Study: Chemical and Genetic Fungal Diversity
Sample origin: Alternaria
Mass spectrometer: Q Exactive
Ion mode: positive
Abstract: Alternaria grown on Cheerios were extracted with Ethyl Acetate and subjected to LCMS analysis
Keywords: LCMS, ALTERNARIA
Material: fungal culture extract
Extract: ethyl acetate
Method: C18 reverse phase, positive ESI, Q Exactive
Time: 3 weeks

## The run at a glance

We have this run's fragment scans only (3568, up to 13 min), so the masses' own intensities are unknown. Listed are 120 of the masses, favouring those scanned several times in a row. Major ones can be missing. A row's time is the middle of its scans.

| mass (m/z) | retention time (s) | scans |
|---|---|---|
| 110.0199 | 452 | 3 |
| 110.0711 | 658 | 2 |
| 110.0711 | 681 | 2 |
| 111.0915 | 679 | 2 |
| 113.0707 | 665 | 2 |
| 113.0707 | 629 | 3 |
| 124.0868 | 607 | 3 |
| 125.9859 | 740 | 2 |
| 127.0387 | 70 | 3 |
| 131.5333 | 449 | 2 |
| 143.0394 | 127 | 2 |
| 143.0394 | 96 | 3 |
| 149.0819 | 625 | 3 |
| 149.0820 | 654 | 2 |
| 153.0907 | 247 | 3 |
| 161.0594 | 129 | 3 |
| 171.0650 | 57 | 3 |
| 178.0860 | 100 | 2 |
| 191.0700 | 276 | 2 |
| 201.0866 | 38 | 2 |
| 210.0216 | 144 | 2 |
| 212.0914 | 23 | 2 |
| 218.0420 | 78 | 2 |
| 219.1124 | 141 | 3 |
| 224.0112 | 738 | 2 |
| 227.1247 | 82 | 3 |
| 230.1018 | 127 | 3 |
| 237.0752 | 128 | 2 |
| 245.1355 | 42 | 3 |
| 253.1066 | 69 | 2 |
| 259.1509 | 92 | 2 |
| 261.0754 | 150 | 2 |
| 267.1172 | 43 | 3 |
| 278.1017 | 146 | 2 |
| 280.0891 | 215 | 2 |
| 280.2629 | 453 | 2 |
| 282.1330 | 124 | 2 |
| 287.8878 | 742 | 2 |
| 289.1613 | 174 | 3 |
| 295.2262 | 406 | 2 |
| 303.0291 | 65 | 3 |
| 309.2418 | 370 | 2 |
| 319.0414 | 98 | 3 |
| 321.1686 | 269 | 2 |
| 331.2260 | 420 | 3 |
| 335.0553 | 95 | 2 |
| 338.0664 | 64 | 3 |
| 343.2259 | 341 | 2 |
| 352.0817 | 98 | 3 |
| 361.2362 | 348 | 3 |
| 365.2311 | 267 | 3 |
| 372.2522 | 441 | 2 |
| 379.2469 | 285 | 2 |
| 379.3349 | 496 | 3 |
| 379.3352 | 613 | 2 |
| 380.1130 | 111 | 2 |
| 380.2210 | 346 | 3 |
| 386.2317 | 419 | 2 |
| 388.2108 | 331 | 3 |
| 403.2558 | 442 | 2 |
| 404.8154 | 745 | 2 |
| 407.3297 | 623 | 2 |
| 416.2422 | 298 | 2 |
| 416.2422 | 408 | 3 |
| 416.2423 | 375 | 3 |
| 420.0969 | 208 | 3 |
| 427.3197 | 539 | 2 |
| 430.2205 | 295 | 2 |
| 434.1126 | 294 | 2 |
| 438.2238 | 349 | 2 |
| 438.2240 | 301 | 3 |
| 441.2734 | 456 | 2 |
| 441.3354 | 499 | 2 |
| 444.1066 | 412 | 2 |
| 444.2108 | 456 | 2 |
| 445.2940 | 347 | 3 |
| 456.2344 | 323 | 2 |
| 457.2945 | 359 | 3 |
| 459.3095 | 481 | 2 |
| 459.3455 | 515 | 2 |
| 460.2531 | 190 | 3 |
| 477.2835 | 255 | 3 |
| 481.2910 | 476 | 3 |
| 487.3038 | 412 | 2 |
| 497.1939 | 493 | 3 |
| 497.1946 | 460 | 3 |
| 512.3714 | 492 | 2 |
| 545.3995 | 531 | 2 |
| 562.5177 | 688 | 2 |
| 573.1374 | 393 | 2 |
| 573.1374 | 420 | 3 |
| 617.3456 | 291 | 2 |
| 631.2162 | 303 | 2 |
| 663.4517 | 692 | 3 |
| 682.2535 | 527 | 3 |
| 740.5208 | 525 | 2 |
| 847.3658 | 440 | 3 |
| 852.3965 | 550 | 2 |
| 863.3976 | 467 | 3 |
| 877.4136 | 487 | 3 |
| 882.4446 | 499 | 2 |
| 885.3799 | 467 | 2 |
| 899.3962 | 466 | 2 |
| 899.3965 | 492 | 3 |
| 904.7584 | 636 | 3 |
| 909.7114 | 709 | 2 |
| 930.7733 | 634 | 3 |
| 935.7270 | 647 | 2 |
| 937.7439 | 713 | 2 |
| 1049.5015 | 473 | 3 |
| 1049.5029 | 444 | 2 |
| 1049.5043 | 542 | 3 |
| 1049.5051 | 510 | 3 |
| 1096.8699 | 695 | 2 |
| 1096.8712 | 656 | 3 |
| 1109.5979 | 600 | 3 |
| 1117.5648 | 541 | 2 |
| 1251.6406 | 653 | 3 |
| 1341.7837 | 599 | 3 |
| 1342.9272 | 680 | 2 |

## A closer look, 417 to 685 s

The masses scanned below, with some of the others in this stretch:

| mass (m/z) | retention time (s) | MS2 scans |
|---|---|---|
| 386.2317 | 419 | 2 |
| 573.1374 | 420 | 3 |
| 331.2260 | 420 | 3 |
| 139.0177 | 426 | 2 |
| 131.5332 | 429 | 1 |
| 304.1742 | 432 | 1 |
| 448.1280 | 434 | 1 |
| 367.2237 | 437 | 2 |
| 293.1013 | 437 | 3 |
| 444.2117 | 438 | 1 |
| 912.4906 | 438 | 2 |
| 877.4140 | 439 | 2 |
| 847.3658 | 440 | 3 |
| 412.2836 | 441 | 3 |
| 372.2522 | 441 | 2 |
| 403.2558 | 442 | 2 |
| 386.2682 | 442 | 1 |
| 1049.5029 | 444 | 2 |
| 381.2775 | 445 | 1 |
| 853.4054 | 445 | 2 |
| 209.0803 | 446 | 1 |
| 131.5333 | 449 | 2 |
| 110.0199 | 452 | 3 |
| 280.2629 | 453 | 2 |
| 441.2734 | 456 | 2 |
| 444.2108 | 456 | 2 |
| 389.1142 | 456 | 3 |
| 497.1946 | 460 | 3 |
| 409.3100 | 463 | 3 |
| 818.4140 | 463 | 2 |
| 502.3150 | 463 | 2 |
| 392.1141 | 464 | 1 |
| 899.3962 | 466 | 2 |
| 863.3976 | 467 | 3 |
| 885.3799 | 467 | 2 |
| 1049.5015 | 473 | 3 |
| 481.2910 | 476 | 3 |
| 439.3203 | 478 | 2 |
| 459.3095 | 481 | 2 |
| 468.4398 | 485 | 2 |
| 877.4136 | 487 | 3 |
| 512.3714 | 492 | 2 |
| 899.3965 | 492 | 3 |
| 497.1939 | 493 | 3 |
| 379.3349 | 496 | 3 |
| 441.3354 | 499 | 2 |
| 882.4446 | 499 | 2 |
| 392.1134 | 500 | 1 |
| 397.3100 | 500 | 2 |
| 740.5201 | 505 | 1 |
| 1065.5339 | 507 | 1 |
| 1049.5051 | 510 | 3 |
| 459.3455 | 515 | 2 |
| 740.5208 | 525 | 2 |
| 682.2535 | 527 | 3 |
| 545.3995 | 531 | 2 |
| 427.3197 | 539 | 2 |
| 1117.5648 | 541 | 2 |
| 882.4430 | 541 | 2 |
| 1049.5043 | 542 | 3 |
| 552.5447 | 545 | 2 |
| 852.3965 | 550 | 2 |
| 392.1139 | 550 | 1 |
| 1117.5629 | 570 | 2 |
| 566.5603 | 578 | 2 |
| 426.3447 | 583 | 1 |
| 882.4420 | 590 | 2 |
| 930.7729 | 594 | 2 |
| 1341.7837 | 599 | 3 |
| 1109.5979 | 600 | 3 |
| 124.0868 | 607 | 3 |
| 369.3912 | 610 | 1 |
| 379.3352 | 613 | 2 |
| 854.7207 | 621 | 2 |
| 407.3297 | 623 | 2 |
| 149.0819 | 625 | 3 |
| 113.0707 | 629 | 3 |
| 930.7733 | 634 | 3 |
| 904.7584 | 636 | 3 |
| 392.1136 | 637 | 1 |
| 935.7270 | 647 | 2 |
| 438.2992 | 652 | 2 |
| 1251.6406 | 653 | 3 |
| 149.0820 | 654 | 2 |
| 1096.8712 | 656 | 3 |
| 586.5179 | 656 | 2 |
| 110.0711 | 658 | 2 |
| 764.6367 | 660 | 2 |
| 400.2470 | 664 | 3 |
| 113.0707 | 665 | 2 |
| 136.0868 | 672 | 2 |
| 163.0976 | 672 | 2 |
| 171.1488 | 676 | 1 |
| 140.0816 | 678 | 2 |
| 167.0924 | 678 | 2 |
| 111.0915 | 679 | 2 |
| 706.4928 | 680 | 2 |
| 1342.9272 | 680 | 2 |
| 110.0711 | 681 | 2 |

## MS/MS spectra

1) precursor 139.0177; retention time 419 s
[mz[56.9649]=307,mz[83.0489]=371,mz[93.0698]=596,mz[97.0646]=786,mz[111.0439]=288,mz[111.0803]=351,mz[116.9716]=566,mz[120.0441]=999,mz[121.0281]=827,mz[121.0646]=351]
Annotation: Likely calcium adduct ion: CaC4H7N2O+. A better scan would help confirm this.

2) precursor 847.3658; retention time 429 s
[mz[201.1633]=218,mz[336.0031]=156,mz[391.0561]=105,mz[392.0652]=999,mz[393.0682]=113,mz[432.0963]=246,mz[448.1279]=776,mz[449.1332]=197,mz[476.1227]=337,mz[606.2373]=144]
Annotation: No annotation.

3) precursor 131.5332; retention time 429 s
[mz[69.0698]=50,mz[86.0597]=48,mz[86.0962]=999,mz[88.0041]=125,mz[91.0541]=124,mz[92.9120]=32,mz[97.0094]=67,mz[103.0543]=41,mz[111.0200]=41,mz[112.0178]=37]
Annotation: Unassigned.

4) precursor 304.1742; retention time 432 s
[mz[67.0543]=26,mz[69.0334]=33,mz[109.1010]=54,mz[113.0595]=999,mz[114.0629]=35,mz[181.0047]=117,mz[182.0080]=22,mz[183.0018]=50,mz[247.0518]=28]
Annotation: Tentatively C=C(C)C(=O)OCCOCCOCCOC(=O)C(=C)C or a related isomer (C14H22O6, [M+NH4]+).
Ranked candidates for C14H22O6 [M+NH4]+: C=C(C)C(=O)OCCOCCOCCOC(=O)C(=C)C, p=41%; not listed, p=59%
Annotated peaks: 109.1010: C8H13+; 113.0595: C6H9O2+

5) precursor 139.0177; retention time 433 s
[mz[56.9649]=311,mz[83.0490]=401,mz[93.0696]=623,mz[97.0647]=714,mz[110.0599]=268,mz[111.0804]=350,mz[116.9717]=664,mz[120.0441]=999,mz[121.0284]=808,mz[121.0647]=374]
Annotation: Not annotated.

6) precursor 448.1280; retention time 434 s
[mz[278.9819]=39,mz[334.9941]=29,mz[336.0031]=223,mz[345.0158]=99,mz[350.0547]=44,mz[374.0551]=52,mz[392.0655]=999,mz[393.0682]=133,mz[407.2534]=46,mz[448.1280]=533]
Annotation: Reads as metal adduct ion.

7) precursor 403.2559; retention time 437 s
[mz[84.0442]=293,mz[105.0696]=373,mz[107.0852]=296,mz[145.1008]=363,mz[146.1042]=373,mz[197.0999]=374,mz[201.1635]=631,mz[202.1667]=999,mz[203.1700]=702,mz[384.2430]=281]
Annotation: Low-mass fragments fit 145.1008 C11H13+, 107.0852 C8H11+, 105.0696 C8H9+, 84.0442 C4H6NO+.

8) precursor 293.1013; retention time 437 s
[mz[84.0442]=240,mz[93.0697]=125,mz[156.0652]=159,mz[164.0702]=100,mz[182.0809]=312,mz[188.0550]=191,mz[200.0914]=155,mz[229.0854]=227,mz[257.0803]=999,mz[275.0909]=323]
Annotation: [M+H]+ of C15H16O6; probably Altenuene, COc1cc(O)c2c(c1)C1=CC(O)C(O)CC1(C)OC2=O or a near isomer.
Ranked candidates for C15H16O6 [M+H]+: Altenuene, COc1cc(O)c2c(c1)C1=CC(O)C(O)CC1(C)OC2=O, p=49%; not listed, p=51%
Annotated peaks: 93.0697: C7H9+; 229.0854: C14H13O3+ (CH2O2 + H2O lost); 257.0803: C15H13O4+ (2 H2O lost); 275.0909: C15H15O5+ (H2O lost)

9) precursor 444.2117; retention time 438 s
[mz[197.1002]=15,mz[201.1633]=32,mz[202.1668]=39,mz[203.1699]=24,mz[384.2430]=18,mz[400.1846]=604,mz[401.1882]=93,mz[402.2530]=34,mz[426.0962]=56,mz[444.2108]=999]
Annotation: Candidate ion formulas, none certain: C23H30N3O6+ 0.24.

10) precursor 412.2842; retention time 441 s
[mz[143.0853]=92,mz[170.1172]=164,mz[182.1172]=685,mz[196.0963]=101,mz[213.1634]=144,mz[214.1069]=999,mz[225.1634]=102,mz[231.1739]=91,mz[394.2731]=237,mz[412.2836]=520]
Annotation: Ion formula C26H38NO3+; adduct and structure open.
Annotated peaks: 143.0853: C11H11+; 170.1172: C9H16NO2+; 182.1172: C10H16NO2+; 196.0963: C10H14NO3+; 213.1634: C16H21+; 225.1634: C17H21+; 231.1739: C16H23O+; 394.2731: C26H36NO2+ (H2O lost); 412.2836: C26H38NO3+ (precursor)

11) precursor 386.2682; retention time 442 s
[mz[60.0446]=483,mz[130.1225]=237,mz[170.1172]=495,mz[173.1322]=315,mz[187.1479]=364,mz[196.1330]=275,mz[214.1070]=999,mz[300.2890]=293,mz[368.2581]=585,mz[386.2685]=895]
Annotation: Likely formula C24H35NO3 ([M+H]+, ion C24H36NO3+).
Annotated peaks: 60.0446: C2H6NO+; 130.1225: C7H16NO+; 170.1172: C9H16NO2+; 173.1322: C13H17+; 187.1479: C14H19+; 196.1330: C11H18NO2+; 368.2581: C24H34NO2+ (H2O lost); 386.2685: C24H36NO3+ (precursor)

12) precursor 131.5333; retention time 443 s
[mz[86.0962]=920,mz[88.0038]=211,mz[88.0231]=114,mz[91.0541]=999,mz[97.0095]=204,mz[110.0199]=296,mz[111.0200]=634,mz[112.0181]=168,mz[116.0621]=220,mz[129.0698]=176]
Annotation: Not annotated.

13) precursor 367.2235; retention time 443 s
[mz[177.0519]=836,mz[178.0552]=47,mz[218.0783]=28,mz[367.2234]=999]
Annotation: Ion formula probably C22H32NaO3+.
Ranked candidates for C22H32O3 [M+Na]+: Tricycloalternarene 4a, COC1CCC(=O)C2=C1OC1(C)CC=C(C(C)CCC=C(C)C)C1C2, p=19%; Tricycloalternarene 4b, COC1CCC2=C(CC3C(C(C)CCC=C(C)C)=CCC3(C)O2)C1=O, p=16%; not listed, p=65%
Annotated peaks: 177.0519: C8H10NaO3+; 367.2234: C22H32NaO3+ (precursor)

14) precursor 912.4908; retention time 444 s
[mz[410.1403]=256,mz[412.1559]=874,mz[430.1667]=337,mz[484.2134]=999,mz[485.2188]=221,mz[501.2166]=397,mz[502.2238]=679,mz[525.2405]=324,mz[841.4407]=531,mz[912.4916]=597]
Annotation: Unknown.

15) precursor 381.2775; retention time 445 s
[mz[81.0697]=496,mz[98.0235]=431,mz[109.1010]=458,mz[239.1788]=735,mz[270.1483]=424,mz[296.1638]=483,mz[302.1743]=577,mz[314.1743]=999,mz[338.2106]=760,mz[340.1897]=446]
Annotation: Ion formula C26H37O2+; adduct and structure open. A better scan would help confirm this.

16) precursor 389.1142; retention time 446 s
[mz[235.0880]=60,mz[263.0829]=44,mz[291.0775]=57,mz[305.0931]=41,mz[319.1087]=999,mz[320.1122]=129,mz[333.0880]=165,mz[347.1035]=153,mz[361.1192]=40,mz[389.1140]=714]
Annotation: Reads as metal adduct ion.

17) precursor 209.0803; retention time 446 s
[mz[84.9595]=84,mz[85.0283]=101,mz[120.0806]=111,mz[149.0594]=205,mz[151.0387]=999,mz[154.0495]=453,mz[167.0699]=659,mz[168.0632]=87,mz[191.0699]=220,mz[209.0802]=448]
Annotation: Mass differences fit H2O to 191.0699, C2H2O to 167.0699, C2H4O2 to 149.0594. Low-mass fragments fit 154.0495 C7H8NO3+, 85.0283 C4H5O2+.

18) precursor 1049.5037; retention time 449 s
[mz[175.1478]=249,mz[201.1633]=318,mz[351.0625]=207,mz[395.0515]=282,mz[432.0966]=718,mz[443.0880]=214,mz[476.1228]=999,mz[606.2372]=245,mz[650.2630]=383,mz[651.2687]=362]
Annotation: Not annotated.

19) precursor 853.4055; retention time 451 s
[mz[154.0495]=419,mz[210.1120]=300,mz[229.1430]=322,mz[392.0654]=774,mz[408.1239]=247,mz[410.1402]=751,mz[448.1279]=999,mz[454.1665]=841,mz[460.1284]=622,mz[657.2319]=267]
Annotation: Low-mass fragments fit 154.0495 C7H8NO3+.

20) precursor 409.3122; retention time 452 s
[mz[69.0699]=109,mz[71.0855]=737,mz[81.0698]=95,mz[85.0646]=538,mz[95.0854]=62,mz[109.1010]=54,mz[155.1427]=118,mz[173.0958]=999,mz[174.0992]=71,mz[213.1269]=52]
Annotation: Low-mass fragments fit 155.1427 C10H19O+, 109.1010 C8H13+, 95.0854 C7H11+, 85.0646 C5H9O+, 81.0698 C6H9+, 71.0855 C5H11+, 69.0699 C5H9+. Candidate ion formulas, none certain: C25H45O2S+ 0.14.

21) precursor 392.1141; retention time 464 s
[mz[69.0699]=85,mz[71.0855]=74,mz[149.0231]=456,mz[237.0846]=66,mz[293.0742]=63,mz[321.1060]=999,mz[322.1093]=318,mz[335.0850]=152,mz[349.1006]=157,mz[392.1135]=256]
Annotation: Low-mass fragments fit 71.0855 C5H11+, 69.0699 C5H9+.

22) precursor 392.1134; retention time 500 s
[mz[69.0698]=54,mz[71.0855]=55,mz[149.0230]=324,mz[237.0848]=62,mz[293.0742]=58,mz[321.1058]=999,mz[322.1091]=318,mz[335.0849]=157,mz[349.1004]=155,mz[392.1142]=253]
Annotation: Low-mass fragments fit 71.0855 C5H11+, 69.0698 C5H9+.

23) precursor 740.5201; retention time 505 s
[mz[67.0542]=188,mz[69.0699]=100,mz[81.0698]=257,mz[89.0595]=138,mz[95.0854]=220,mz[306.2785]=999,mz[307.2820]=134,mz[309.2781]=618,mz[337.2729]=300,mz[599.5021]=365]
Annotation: Lipid: PE 36:4 (C41H74NO8P, [M+H]+).
Annotated peaks: 67.0542: C5H7+; 69.0699: C5H9+; 81.0698: C6H9+; 95.0854: C7H11+; 306.2785: C20H36NO+; 309.2781: C20H37O2+; 337.2729: C21H37O3+; 599.5021: C39H67O4+

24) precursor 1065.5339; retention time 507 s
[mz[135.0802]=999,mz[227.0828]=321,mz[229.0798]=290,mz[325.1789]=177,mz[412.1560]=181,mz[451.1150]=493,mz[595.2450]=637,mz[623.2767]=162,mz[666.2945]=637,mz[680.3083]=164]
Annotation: Low-mass fragments fit 135.0802 C9H11O+.

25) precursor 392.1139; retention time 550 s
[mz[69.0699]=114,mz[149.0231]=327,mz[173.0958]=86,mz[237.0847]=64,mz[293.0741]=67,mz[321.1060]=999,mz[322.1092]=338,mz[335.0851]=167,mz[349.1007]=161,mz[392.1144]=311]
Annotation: Low-mass fragments fit 69.0699 C5H9+.

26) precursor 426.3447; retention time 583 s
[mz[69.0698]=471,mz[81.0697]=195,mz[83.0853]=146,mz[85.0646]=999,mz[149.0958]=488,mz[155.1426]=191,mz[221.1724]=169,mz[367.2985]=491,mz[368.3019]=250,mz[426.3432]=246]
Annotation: Low-mass fragments fit 155.1426 C10H19O+, 149.0958 C10H13O+, 85.0646 C5H9O+, 83.0853 C6H11+, 81.0697 C6H9+, 69.0698 C5H9+.

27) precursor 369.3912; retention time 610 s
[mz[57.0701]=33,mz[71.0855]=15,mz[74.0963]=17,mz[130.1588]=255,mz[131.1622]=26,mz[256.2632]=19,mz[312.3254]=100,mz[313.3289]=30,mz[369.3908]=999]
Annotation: Likely formula C24H49NO ([M+H]+, ion C24H50NO+). Likely class: Fatty Acyls. What was isolated is the M+1 isotope of that ion.

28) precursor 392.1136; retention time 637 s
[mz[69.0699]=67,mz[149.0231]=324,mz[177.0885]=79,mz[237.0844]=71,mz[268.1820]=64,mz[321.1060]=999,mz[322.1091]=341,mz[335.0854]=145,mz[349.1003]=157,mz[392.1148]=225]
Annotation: Low-mass fragments fit 69.0699 C5H9+.

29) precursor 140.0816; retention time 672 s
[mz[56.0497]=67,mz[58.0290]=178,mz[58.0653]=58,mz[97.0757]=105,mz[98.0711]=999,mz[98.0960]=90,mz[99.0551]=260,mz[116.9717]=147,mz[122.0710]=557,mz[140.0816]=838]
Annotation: Likely formula C6H9N3O ([M+H]+, ion C6H10N3O+).
Annotated peaks: 56.0497: C3H6N+ (C3H4N2O lost); 58.0290: C2H4NO+ (C4H6N2 lost); 58.0653: C3H8N+ (C3H2N2O lost); 97.0757: C5H9N2+ (HNCO lost); 98.0711: C4H8N3+ (C2H2O lost); 99.0551: C4H7N2O+ (C2H3N lost); 122.0710: C6H8N3+ (H2O lost); 140.0816: C6H10N3O+ (precursor)

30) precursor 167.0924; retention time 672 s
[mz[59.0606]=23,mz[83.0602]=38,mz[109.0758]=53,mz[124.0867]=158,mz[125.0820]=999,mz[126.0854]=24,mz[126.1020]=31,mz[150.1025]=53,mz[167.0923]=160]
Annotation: Likely formula C7H10N4O ([M+H]+, ion C7H11N4O+). Likely class: Organonitrogen compounds.
Ranked candidates for C7H10N4O [M+H]+: CC(=O)Nc1nc(C)nc(C)n1 (in silico), p=6%; CC(=O)Nc1nnc(C)c(C)n1 (in silico), p=5%; N-[6-(methylamino)pyrimidin-4-yl]acetamide, CNc1cc(NC(C)=O)ncn1, p=4%; not listed, p=85%
Annotated peaks: 109.0758: C6H9N2+ (CH2N2O lost); 124.0867: C6H10N3+ (HNCO lost); 125.0820: C5H9N4+ (C2H2O lost); 167.0923: C7H11N4O+ (precursor)

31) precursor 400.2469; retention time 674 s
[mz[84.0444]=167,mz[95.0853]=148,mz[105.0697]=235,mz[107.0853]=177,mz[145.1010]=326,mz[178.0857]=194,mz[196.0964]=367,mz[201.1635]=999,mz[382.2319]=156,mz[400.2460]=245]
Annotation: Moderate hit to Altersetin, CC=CC=CC1C=CC2CC(C)CCC2C1(C)C(O)=C1C(=O)C(C(C)O)N=C1O; C24H33NO4 as [M+H]+. The formula is firmer than the structure. Ambiguous: CC=CC=CC1C=CC2CC(C)CCC2C1(C)C(=O)c1c(O)[nH]c(C(C)O)c1O fits too.
Annotated peaks: 84.0444: C4H6NO+; 95.0853: C7H11+; 105.0697: C8H9+; 107.0853: C8H11+; 145.1010: C11H13+; 178.0857: C10H12NO2+; 196.0964: C10H14NO3+; 201.1635: C15H21+; 400.2460: C24H34NO4+ (precursor)

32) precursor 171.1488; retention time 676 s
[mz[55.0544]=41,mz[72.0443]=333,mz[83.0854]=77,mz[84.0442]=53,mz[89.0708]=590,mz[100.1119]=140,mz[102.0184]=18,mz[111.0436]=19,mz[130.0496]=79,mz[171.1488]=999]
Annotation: Likely formula C9H18N2O ([M+H]+, ion C9H19N2O+).
Ranked candidates for C9H18N2O [M+H]+: 3-Cyclohexyl-1,1-dimethylurea, CN(C)C(=O)NC1CCCCC1, p=14%; not listed, p=86%
Annotated peaks: 55.0544: C4H7+; 72.0443: C3H6NO+ (C6H13N lost); 83.0854: C6H11+ (C3H8N2O lost); 84.0442: C4H6NO+ (C5H13N lost); 89.0708: C3H9N2O+ (C6H10 lost); 100.1119: C6H14N+ (C3H5NO lost); 171.1488: C9H19N2O+ (precursor)

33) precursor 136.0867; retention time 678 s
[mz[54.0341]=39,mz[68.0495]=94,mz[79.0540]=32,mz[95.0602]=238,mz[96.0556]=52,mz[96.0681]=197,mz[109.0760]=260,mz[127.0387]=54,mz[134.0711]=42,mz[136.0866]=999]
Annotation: Ion formula C7H10N3+; adduct and structure open.
Annotated peaks: 54.0341: C3H4N+ (C4H6N2 lost); 68.0495: C4H6N+ (C3H4N2 lost); 79.0540: C6H7+ (CH3N3 lost); 95.0602: C5H7N2+ (C2H3N lost); 96.0556: C4H6N3+ (C3H4 lost); 109.0760: C6H9N2+ (HCN lost); 136.0866: C7H10N3+ (precursor)

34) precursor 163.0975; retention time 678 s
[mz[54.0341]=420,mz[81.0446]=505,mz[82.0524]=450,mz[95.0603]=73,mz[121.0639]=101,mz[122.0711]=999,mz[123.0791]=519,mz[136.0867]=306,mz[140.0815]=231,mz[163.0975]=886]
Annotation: Ion formula C8H11N4+; adduct and structure open.
Annotated peaks: 54.0341: C3H4N+; 81.0446: C4H5N2+ (C4H6N2 lost); 95.0603: C5H7N2+ (C3H4N2 lost); 121.0639: C6H7N3+•; 122.0711: C6H8N3+ (C2H3N lost); 123.0791: C6H9N3+•; 136.0867: C7H10N3+ (HCN lost); 163.0975: C8H11N4+ (precursor)

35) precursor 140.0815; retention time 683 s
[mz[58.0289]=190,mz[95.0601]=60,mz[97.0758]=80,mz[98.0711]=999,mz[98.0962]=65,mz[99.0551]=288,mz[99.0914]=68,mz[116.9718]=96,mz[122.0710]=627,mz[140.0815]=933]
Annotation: Likely formula C6H9N3O ([M+H]+, ion C6H10N3O+).
Annotated peaks: 58.0289: C2H4NO+ (C4H6N2 lost); 95.0601: C5H7N2+ (CH3NO lost); 97.0758: C5H9N2+ (HNCO lost); 98.0711: C4H8N3+ (C2H2O lost); 99.0551: C4H7N2O+ (C2H3N lost); 122.0710: C6H8N3+ (H2O lost); 140.0815: C6H10N3O+ (precursor)

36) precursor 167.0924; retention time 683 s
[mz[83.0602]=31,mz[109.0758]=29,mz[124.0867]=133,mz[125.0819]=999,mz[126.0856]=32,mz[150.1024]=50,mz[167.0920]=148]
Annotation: Ion formula C7H11N4O+; adduct and structure open.
Annotated peaks: 124.0867: C6H10N3+ (HNCO lost); 125.0819: C5H9N4+ (C2H2O lost); 167.0920: C7H11N4O+ (precursor)

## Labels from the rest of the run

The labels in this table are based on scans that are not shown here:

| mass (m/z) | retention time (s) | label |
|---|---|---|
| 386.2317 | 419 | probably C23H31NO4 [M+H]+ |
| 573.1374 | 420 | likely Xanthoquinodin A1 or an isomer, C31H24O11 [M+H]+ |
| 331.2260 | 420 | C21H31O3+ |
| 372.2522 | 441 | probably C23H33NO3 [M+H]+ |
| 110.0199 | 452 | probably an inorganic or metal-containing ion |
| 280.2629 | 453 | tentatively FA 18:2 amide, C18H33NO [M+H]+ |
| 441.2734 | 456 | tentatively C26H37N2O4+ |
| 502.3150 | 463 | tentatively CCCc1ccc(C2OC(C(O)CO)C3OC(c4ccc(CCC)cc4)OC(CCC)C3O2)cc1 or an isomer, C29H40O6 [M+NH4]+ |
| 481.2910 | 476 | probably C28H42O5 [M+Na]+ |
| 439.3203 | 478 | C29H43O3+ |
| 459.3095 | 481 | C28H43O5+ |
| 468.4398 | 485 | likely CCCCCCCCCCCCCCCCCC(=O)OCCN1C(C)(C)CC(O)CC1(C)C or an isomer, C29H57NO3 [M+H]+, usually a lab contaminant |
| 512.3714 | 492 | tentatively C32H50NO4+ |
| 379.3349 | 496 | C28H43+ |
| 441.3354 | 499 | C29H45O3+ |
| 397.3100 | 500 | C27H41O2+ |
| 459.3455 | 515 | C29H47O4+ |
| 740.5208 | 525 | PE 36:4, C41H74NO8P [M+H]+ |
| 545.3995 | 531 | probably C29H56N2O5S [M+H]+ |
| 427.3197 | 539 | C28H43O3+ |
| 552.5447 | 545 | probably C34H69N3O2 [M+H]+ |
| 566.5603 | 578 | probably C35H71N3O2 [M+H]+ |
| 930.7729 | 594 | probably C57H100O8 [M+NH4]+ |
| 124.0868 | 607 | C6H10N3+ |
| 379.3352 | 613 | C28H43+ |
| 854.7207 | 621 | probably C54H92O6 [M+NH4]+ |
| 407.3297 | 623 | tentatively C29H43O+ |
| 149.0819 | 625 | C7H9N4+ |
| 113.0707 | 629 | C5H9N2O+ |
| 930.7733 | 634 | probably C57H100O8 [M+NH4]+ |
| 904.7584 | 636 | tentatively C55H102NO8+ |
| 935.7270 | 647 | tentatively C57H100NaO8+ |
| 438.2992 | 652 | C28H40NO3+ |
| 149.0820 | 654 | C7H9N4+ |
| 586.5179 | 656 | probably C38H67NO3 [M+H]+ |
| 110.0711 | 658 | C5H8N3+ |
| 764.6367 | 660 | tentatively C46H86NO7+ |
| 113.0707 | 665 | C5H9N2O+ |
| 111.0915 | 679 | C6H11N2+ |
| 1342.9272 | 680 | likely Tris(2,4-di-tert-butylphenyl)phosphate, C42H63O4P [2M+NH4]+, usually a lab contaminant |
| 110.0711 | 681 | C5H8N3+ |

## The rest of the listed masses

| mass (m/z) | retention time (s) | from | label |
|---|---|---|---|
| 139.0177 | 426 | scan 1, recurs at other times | probably a calcium adduct ion (perhaps background, or a peak's tail) |
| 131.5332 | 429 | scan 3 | no label |
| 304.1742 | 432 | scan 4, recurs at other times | tentatively C=C(C)C(=O)OCCOCCOCCOC(=O)C(=C)C or an isomer, C14H22O6 [M+NH4]+, usually a lab contaminant (perhaps background, or a peak's tail) |
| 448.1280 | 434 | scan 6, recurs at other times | probably a metal adduct ion (perhaps background, or a peak's tail) |
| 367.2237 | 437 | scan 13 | tentatively C22H32NaO3+ |
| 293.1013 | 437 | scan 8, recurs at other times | likely Altenuene or an isomer, C15H16O6 [M+H]+ (perhaps background, or a peak's tail) |
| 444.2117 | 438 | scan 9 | no label |
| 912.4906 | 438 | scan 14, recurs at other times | no label (perhaps background, or a peak's tail) |
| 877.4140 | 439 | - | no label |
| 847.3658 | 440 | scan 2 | no label |
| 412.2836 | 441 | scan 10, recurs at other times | C26H38NO3+ (perhaps background, or a peak's tail) |
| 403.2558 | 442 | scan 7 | no label |
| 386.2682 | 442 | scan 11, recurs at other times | probably C24H35NO3 [M+H]+ (perhaps background, or a peak's tail) |
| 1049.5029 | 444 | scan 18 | no label |
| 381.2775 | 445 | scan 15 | probably C26H37O2+ |
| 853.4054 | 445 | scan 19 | no label |
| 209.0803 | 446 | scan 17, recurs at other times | no label (perhaps background, or a peak's tail) |
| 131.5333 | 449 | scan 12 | no label |
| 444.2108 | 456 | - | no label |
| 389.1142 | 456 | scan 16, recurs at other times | probably a metal adduct ion (perhaps background, or a peak's tail) |
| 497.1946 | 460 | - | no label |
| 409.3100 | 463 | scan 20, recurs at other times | no label (perhaps background, or a peak's tail) |
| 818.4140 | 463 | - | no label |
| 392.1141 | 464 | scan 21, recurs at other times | no label (perhaps background, or a peak's tail) |
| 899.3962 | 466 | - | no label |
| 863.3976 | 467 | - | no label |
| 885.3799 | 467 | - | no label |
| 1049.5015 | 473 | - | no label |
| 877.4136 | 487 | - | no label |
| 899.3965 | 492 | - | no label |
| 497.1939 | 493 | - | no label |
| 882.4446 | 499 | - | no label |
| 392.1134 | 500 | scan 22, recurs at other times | no label (perhaps background, or a peak's tail) |
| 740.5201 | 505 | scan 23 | PE 36:4, C41H74NO8P [M+H]+ |
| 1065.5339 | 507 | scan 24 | no label |
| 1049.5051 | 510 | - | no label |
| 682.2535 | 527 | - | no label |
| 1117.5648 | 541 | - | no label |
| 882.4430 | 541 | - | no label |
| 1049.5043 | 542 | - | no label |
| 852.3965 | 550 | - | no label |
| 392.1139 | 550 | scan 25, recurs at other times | no label (perhaps background, or a peak's tail) |
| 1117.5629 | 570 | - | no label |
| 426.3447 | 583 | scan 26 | no label |
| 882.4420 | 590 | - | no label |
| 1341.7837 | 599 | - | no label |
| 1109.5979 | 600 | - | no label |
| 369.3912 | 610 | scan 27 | perhaps an isotope peak of C24H50NO+ |
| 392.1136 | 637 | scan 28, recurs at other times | no label (perhaps background, or a peak's tail) |
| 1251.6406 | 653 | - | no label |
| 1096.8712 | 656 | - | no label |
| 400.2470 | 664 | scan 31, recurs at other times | tentatively Altersetin or an isomer, C24H33NO4 [M+H]+ (perhaps background, or a peak's tail) |
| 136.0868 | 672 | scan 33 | C7H10N3+ |
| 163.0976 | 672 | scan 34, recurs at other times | C8H11N4+ (perhaps background, or a peak's tail) |
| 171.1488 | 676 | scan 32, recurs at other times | probably C9H18N2O [M+H]+ (perhaps background, or a peak's tail) |
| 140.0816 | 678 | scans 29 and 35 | probably C6H9N3O [M+H]+ |
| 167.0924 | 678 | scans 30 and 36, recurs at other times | probably C7H10N4O [M+H]+ (perhaps background, or a peak's tail) |
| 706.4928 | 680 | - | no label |